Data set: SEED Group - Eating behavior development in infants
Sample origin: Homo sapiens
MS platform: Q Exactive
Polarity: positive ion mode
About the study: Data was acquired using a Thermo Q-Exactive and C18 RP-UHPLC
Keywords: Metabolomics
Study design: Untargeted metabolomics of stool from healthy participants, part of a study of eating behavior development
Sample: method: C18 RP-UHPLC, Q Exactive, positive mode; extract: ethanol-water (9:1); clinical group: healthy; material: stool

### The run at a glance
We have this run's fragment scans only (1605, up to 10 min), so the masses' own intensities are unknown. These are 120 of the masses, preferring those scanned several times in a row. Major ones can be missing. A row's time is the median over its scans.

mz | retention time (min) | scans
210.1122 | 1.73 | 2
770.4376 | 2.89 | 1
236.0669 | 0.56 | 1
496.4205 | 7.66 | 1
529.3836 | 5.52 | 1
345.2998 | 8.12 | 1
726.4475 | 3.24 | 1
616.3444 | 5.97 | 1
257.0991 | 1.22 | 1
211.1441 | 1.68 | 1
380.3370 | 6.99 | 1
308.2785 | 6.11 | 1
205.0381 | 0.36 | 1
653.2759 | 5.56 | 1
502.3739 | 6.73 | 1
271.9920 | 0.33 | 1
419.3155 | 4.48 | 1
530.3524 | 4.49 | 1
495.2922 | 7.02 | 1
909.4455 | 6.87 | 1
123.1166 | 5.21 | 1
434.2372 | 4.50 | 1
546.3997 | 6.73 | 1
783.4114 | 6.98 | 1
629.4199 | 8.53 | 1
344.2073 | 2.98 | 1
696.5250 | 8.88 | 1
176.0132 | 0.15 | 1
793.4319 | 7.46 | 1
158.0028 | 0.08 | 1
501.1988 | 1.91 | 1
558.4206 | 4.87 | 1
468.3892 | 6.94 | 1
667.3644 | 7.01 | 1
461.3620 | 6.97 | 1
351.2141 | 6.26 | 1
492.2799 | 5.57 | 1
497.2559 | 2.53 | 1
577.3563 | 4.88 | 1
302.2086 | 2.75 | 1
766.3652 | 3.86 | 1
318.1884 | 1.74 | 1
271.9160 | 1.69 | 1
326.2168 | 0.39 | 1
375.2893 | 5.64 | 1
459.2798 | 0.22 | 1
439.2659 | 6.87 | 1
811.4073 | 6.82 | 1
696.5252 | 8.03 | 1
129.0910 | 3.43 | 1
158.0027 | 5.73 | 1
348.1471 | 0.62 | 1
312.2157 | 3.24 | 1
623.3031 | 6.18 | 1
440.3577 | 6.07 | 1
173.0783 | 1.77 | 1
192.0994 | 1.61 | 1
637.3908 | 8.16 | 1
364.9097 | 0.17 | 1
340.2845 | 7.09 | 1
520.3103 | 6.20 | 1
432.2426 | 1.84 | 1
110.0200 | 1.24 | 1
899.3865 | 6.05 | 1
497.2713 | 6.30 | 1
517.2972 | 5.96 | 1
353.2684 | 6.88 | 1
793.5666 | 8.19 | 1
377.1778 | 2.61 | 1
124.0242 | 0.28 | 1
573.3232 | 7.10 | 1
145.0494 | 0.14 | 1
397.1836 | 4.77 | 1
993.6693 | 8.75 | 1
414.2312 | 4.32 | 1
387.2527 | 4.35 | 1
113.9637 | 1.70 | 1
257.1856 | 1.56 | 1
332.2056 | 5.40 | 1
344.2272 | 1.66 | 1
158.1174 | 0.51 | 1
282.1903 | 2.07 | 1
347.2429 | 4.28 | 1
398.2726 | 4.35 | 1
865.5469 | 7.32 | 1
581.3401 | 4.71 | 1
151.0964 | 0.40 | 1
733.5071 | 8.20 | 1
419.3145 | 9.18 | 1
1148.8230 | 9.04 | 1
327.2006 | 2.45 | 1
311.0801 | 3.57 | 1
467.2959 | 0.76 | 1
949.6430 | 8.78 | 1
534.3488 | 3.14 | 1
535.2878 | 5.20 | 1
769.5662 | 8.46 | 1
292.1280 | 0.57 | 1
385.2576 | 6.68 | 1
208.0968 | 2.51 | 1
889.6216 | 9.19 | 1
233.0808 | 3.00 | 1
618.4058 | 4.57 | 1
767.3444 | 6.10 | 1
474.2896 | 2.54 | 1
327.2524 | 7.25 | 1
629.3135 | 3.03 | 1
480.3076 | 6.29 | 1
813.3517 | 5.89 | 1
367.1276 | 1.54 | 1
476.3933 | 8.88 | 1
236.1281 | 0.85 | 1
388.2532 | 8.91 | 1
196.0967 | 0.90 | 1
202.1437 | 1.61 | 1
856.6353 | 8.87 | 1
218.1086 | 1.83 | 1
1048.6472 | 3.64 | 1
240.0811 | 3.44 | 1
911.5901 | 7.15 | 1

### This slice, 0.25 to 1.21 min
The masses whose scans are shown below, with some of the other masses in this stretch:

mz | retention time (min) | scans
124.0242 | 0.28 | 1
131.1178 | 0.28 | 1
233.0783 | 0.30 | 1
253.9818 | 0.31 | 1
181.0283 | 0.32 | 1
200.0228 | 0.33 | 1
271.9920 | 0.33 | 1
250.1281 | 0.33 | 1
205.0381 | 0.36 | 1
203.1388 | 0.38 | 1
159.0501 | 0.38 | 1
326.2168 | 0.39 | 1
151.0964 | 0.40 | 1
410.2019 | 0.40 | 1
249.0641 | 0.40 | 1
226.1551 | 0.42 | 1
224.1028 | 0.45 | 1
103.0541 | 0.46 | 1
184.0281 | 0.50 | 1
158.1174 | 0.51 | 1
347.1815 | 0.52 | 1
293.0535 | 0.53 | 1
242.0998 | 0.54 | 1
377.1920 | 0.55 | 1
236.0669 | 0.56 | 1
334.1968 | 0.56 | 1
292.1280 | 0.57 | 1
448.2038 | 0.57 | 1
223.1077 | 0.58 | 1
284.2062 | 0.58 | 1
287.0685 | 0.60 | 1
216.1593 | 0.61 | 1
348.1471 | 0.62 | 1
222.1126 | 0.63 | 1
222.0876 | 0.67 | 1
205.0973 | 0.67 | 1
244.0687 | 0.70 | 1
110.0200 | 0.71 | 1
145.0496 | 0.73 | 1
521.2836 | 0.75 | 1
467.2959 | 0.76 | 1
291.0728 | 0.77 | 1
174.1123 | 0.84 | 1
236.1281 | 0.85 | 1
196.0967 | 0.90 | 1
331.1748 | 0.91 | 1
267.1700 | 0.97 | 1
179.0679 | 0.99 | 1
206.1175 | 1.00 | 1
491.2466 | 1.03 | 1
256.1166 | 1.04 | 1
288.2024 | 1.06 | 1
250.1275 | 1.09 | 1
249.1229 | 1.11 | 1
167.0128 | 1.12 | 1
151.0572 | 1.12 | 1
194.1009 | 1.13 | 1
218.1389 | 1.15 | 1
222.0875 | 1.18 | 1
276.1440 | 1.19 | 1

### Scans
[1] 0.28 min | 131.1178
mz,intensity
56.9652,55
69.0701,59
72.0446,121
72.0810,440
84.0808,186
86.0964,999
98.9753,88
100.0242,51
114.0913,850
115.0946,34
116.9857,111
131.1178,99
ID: Composition C6H15N2O+; not identified further.
Peak assignments: 69.0701 C5H9+; 72.0446 C3H6NO+; 72.0810 C4H10N+; 84.0808 C5H10N+; 86.0964 C5H12N+; 114.0913 C6H12NO+; 131.1178 C6H15N2O+ precursor
Possible structures for C6H14N2O [M+H]+ (probability): N-acetylputrescine, CC(=O)NCCCCN (18%); N-(5-aminopentyl)formamide, NCCCCCNC=O (4%); none of these (78%)

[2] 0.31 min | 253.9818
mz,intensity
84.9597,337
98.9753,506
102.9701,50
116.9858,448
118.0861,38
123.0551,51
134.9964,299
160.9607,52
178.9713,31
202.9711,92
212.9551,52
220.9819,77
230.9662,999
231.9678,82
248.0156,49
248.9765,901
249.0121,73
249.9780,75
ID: Reads as inorganic or metal-containing ion.

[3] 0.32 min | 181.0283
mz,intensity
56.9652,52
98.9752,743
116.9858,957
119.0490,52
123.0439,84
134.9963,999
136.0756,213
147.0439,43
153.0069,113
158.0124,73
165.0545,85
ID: Reads as calcium adduct ion (CaC9H10Na+).

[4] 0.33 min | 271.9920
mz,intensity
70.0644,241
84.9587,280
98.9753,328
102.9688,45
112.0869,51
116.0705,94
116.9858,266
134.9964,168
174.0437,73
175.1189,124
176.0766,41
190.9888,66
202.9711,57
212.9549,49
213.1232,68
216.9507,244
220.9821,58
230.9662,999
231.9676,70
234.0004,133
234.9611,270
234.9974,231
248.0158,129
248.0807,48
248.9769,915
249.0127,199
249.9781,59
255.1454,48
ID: Reads as inorganic or metal-containing ion.

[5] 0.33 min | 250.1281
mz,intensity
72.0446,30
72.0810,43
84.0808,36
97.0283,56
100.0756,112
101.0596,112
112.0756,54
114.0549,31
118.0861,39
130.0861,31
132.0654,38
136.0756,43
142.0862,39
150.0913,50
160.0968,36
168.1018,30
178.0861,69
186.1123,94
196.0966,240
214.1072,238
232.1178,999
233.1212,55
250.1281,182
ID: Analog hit: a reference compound | CC(CO)NC(C=O)C(O)C(O)C(O)CO | [M+H]+ | delta +12.0000 | +C. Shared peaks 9, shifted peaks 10. Formula C10H19NO6, [M+H]+. Treat the relationship as a lead only.
Peak assignments: 72.0446 C3H6NO+; 84.0808 C5H10N+; 97.0283 C5H5O2+; 100.0756 C5H10NO+; 112.0756 C6H10NO+; 114.0549 C5H8NO2+; 118.0861 C5H12NO2+; 130.0861 C6H12NO2+; 136.0756 C8H10NO+; 142.0862 C7H12NO2+; 150.0913 C9H12NO+; 168.1018 C9H14NO2+; 178.0861 C10H12NO2+; 186.1123 C9H16NO3+; 196.0966 C10H14NO3+; 214.1072 C10H16NO4+; 232.1178 C10H18NO5+; 250.1281 C10H20NO6+ precursor

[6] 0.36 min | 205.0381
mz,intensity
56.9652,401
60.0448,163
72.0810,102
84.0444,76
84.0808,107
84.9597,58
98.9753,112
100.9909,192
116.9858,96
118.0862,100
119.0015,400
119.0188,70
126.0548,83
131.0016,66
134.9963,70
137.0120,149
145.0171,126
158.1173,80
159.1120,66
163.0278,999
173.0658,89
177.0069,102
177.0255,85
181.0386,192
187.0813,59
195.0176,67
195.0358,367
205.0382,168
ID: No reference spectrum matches. Formula: undetermined. Precursor loses C2H4 to 177.0069, C2H2O to 163.0278, C2H4O2 to 145.0171. Fragments with one fitting formula: 84.0808 C5H10N+, 84.0444 C4H6NO+, 72.0810 C4H10N+, 60.0448 C2H6NO+.

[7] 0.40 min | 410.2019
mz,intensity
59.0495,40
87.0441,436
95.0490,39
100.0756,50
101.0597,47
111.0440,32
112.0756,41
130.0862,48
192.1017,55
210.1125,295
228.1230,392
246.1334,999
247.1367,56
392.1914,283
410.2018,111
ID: Composition C17H32NO10+; not identified further.
Peak assignments: 59.0495 C3H7O+; 87.0441 C4H7O2+; 100.0756 C5H10NO+; 101.0597 C5H9O2+; 112.0756 C6H10NO+; 130.0862 C6H12NO2+; 192.1017 C11H14NO2+; 210.1125 C11H16NO3+; 228.1230 C11H18NO4+; 246.1334 C11H20NO5+; 392.1914 C17H30NO9+; 410.2018 C17H32NO10+ precursor

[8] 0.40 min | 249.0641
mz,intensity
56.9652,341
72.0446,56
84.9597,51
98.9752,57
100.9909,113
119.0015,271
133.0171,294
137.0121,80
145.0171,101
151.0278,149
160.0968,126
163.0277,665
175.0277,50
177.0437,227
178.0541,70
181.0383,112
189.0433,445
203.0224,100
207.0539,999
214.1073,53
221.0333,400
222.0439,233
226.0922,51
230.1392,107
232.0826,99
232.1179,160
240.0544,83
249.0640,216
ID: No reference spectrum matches. Formula: undetermined. Precursor loses C2H4 to 221.0333, C2H2O to 207.0539, C2H6O to 203.0224, C2H4O2 to 189.0433. Fragments with one fitting formula: 160.0968 C7H14NO3+, 72.0446 C3H6NO+.

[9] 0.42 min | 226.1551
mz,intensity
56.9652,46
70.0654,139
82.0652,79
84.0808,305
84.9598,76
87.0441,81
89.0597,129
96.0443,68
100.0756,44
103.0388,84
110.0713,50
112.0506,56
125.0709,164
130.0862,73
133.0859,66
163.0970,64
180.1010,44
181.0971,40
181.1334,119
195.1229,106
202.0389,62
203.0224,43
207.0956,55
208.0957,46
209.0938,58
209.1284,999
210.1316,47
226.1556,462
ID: Composition C11H20N3O2+; not identified further.
Peak assignments: 70.0654 C4H8N+; 82.0652 C5H8N+; 84.0808 C5H10N+; 87.0441 C4H7O2+; 96.0443 C5H6NO+; 100.0756 C5H10NO+; 110.0713 C5H8N3+; 112.0506 C4H6N3O+; 125.0709 C6H9N2O+; 130.0862 C6H12NO2+; 180.1010 C10H14NO2+; 181.0971 C9H13N2O2+; 181.1334 C10H17N2O+; 209.1284 C11H17N2O2+; 226.1556 C11H20N3O2+ precursor

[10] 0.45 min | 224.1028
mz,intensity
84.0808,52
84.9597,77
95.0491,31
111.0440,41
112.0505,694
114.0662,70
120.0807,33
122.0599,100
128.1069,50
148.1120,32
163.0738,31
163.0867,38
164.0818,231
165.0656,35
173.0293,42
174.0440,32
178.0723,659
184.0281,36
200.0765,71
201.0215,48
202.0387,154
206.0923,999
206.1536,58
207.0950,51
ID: C10H14N3O3+; most likely C10H13N3O3 as [M+H]+. No structure assigned.
Peak assignments: 84.0808 C5H10N+; 111.0440 C6H7O2+; 112.0505 C4H6N3O+; 114.0662 C4H8N3O+; 122.0599 C7H8NO+; 128.1069 C7H14NO+; 164.0818 C8H10N3O+; 206.0923 C10H12N3O2+

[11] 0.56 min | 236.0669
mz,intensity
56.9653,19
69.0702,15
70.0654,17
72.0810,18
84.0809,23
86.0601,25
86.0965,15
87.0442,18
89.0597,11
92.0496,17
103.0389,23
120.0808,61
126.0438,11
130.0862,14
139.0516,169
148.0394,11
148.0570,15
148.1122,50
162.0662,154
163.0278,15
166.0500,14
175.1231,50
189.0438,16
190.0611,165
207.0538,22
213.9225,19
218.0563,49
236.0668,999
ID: Ion formula probably C10H10N3O4+. This spectrum alone may not be enough to confirm it.
Peak assignments: 87.0442 C4H7O2+; 92.0496 C6H6N+; 103.0389 C4H7O3+; 120.0808 C8H10N+; 148.0394 C8H6NO2+; 162.0662 C8H8N3O+; 166.0500 C8H8NO3+; 190.0611 C9H8N3O2+; 218.0563 C10H8N3O3+; 236.0668 C10H10N3O4+ precursor

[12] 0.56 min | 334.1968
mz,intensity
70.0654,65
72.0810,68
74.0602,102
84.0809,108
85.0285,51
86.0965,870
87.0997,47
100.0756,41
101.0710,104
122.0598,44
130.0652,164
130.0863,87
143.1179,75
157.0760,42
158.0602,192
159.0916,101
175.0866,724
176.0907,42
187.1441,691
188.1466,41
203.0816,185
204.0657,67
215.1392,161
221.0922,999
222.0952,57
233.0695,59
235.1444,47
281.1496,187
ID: Ion formula probably C14H28N3O6+.
Peak assignments: 70.0654 C4H8N+; 72.0810 C4H10N+; 74.0602 C3H8NO+; 84.0809 C5H10N+; 85.0285 C4H5O2+; 86.0965 C5H12N+; 100.0756 C5H10NO+; 101.0710 C4H9N2O+; 122.0598 C7H8NO+; 130.0652 C9H8N+; 130.0863 C6H12NO2+; 143.1179 C7H15N2O+; 157.0760 C10H9N2+; 158.0602 C10H8NO+; 159.0916 C10H11N2+; 175.0866 C10H11N2O+; 187.1441 C9H19N2O2+; 203.0816 C11H11N2O2+; 215.1392 C10H19N2O3+; 221.0922 C11H13N2O3+; 235.1444 C13H19N2O2+; 281.1496 C14H21N2O4+
Possible structures for C14H27N3O6 [M+H]+ (probability): Thr-Ile-Thr, CCC(C)C(NC(=O)C(N)C(C)O)C(=O)NC(C(=O)O)C(C)O (9%); Thr-Leu-Thr, CC(C)CC(NC(=O)C(N)C(C)O)C(=O)NC(C(=O)O)C(C)O (4%); Thr-Thr-Ile, CCC(C)C(NC(=O)C(NC(=O)C(N)C(C)O)C(C)O)C(=O)O (3%); none of these (84%)

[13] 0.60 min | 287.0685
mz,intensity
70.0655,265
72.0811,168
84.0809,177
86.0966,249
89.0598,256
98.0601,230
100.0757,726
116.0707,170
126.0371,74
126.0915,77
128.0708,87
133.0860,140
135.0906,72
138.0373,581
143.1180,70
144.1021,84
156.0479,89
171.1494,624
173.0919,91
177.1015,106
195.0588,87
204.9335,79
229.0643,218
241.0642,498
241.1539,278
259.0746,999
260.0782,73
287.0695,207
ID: C11H15N2O5S+; most likely C11H14N2O5S as [M+H]+. No structure assigned.
Peak assignments: 70.0655 C4H8N+; 72.0811 C4H10N+; 84.0809 C5H10N+; 86.0966 C5H12N+; 89.0598 C4H9O2+; 98.0601 C5H8NO+; 100.0757 C5H10NO+; 116.0707 C5H10NO2+; 126.0371 C6H8NS+; 126.0915 C7H12NO+; 128.0708 C6H10NO2+; 138.0373 C7H8NS+; 156.0479 C7H10NOS+; 173.0919 C7H13N2O3+; 177.1015 C10H13N2O+; 195.0588 C9H11N2OS+; 229.0643 C9H13N2O3S+; 241.0642 C10H13N2O3S+; 259.0746 C10H15N2O4S+; 287.0695 C11H15N2O5S+ precursor

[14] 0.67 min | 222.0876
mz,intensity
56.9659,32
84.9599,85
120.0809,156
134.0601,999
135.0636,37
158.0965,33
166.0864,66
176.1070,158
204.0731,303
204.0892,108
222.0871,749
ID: Ion formula probably C10H12N3O3+. This spectrum alone may not be enough to confirm it.
Peak assignments: 120.0809 C8H10N+; 134.0601 C8H8NO+; 166.0864 C9H12NO2+; 222.0871 C10H12N3O3+ precursor

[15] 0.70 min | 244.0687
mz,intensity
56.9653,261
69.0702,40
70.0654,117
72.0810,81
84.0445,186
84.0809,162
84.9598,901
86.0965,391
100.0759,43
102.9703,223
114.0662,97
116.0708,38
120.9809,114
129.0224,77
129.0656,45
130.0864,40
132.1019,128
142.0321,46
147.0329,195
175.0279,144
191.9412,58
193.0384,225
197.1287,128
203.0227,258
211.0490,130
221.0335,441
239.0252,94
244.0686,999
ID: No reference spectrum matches. Formula: undetermined. Fragments with one fitting formula: 129.0656 C5H9N2O2+, 84.0445 C4H6NO+, 70.0654 C4H8N+. Often a marker: 84.0445 (glutamate or glutamine fragment); isomers are possible.

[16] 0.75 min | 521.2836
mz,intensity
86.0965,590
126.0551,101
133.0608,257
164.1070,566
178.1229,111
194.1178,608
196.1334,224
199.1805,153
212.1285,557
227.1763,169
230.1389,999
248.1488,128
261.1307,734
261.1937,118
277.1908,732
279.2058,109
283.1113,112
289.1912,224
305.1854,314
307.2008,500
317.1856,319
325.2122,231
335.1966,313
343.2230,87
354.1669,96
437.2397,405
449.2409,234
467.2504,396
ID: C22H41N4O10+; most likely C22H40N4O10 as [M+H]+. No structure assigned.
Peak assignments: 86.0965 C5H12N+; 126.0551 C6H8NO2+; 133.0608 C4H9N2O3+; 164.1070 C10H14NO+; 178.1229 C11H16NO+; 194.1178 C11H16NO2+; 196.1334 C11H18NO2+; 199.1805 C11H23N2O+; 212.1285 C11H18NO3+; 227.1763 C12H23N2O2+; 230.1389 C11H20NO4+; 248.1488 C11H22NO5+; 277.1908 C16H25N2O2+; 279.2058 C16H27N2O2+; 307.2008 C17H27N2O3+; 325.2122 C17H29N2O4+; 343.2230 C17H31N2O5+; 449.2409 C22H33N4O6+; 467.2504 C22H35N4O7+

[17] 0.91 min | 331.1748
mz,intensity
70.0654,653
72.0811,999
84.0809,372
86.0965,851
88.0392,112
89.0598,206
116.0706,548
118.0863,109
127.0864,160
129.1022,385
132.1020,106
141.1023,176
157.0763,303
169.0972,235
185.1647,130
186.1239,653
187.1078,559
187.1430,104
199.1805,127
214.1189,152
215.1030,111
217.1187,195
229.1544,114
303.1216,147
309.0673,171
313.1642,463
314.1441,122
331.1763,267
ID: Ion formula probably C17H23N4O3+. This scan alone may not settle the call.
Peak assignments: 70.0654 C4H8N+; 72.0811 C4H10N+; 84.0809 C5H10N+; 86.0965 C5H12N+; 88.0392 C3H6NO2+; 116.0706 C5H10NO2+; 118.0863 C5H12NO2+; 127.0864 C6H11N2O+; 129.1022 C6H13N2O+; 132.1020 C6H14NO2+; 141.1023 C7H13N2O+; 157.0763 C10H9N2+; 169.0972 C8H13N2O2+; 186.1239 C8H16N3O2+; 187.1078 C8H15N2O3+; 187.1430 C9H19N2O2+; 214.1189 C9H16N3O3+; 313.1642 C17H21N4O2+; 331.1763 C17H23N4O3+ precursor

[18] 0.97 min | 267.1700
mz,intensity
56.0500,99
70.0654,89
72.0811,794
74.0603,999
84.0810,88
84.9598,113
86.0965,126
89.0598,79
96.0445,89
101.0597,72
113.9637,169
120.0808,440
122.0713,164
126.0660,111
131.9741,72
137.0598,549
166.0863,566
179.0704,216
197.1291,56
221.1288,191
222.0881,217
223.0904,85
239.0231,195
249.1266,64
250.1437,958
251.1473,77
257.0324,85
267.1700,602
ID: Composition C14H23N2O3+; not identified further.
Peak assignments: 56.0500 C3H6N+; 70.0654 C4H8N+; 72.0811 C4H10N+; 74.0603 C3H8NO+; 84.0810 C5H10N+; 86.0965 C5H12N+; 96.0445 C5H6NO+; 101.0597 C5H9O2+; 120.0808 C8H10N+; 137.0598 C8H9O2+; 166.0863 C9H12NO2+; 179.0704 C10H11O3+; 197.1291 C10H17N2O2+; 221.1288 C12H17N2O2+; 250.1437 C14H20NO3+; 267.1700 C14H23N2O3+ precursor

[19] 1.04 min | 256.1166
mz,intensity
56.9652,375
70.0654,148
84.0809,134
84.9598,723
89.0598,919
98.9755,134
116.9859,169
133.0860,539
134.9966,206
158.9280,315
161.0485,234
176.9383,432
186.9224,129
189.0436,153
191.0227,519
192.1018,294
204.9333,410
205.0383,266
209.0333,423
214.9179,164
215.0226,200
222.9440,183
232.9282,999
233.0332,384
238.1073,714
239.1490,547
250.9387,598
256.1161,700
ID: Ion formula probably C10H19NNaO5+. This scan alone may not settle the call. Some main peaks are unassigned, so the spectrum may be mixed.

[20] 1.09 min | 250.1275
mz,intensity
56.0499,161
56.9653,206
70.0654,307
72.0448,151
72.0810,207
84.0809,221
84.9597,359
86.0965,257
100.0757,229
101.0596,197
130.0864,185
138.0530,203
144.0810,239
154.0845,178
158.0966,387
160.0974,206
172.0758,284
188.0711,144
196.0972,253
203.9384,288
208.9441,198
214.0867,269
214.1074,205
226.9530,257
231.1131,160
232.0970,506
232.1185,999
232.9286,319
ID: Ion formula probably C10H20NO6+.

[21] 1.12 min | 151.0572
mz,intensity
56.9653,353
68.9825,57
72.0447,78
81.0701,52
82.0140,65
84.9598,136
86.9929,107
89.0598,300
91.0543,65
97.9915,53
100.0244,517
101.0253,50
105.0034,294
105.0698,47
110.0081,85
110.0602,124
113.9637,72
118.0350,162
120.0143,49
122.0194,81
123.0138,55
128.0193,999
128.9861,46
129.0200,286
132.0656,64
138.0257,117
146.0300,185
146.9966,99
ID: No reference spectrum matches. Formula: undetermined. Fragments with one fitting formula: 91.0543 C7H7+.

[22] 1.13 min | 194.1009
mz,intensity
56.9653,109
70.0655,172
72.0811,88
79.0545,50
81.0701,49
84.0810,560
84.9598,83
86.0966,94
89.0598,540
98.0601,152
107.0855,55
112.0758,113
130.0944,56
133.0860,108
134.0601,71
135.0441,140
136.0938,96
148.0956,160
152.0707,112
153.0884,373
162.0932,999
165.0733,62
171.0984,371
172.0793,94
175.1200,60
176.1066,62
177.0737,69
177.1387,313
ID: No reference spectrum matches. Formula: undetermined. Precursor loses CH2O2 to 148.0956. Fragments with one fitting formula: 107.0855 C8H11+, 89.0598 C4H9O2+, 86.0966 C5H12N+, 84.0810 C5H10N+, 79.0545 C6H7+, 72.0811 C4H10N+, 70.0655 C4H8N+. Often a marker: 89.0598 (polyethylene glycol unit), 84.0810 (lysine or pipecolate immonium), 70.0655 (proline immonium); isomers are possible.

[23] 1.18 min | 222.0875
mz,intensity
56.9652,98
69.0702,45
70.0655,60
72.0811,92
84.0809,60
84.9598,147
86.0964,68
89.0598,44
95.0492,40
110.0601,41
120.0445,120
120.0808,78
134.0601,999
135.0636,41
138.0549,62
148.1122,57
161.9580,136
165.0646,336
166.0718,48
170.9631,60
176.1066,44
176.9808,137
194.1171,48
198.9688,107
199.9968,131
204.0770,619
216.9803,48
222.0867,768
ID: Ion formula probably C10H12N3O3+.
Peak assignments: 69.0702 C5H9+; 70.0655 C4H8N+; 89.0598 C4H9O2+; 110.0601 C6H8NO+; 120.0445 C7H6NO+; 120.0808 C8H10N+; 134.0601 C8H8NO+; 138.0549 C7H8NO2+; 204.0770 C10H10N3O2+; 222.0867 C10H12N3O3+ precursor

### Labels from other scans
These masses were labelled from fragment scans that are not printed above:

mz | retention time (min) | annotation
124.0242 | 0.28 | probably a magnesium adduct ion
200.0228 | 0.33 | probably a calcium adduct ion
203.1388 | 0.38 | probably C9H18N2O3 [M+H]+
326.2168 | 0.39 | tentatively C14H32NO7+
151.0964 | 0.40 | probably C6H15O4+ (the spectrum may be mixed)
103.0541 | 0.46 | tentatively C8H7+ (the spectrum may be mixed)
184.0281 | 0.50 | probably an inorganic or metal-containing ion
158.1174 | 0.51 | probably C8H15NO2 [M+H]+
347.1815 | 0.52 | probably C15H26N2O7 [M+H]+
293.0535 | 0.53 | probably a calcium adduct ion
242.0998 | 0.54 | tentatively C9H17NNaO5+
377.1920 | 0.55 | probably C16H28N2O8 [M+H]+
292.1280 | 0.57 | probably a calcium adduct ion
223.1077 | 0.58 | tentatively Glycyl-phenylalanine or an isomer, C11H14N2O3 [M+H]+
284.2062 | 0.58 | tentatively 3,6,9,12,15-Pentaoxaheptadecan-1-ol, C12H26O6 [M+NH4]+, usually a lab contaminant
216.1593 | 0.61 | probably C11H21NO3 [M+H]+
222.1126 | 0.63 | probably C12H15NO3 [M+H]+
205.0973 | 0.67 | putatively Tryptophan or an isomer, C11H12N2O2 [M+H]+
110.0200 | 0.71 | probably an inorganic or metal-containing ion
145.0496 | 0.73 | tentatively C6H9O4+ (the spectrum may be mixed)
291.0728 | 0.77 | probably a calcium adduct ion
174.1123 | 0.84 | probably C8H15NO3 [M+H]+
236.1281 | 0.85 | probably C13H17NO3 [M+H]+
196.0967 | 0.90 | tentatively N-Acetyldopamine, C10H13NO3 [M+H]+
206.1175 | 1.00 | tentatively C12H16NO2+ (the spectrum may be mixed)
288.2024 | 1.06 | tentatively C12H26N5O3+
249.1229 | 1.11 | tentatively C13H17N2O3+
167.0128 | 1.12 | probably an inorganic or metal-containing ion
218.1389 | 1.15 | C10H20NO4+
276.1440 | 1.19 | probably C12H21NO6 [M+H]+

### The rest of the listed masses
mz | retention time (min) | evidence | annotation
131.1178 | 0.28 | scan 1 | C6H15N2O+
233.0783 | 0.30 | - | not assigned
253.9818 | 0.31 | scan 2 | probably an inorganic or metal-containing ion
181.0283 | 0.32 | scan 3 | probably a calcium adduct ion
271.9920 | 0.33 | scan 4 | probably an inorganic or metal-containing ion
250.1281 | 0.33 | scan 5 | probably C10H19NO6 [M+H]+
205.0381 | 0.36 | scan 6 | not assigned
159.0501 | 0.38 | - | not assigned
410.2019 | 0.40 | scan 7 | C17H32NO10+
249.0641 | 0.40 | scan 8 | not assigned
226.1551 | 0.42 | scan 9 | C11H20N3O2+
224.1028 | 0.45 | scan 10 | probably C10H13N3O3 [M+H]+
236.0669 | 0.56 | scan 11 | tentatively C10H10N3O4+
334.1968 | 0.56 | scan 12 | tentatively C14H28N3O6+
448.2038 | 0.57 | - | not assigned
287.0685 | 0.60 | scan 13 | probably C11H14N2O5S [M+H]+
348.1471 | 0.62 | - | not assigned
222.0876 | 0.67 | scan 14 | tentatively C10H12N3O3+
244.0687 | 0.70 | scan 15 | not assigned
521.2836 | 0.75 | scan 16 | probably C22H40N4O10 [M+H]+
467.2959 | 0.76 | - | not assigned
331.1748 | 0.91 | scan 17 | tentatively C17H23N4O3+
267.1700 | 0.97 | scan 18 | C14H23N2O3+
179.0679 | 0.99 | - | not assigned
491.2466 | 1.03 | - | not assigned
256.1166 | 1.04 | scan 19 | tentatively C10H19NNaO5+ (the spectrum may be mixed)
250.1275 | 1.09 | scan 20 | tentatively C10H20NO6+
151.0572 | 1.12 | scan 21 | not assigned
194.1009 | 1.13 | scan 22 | not assigned
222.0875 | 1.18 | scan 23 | tentatively C10H12N3O3+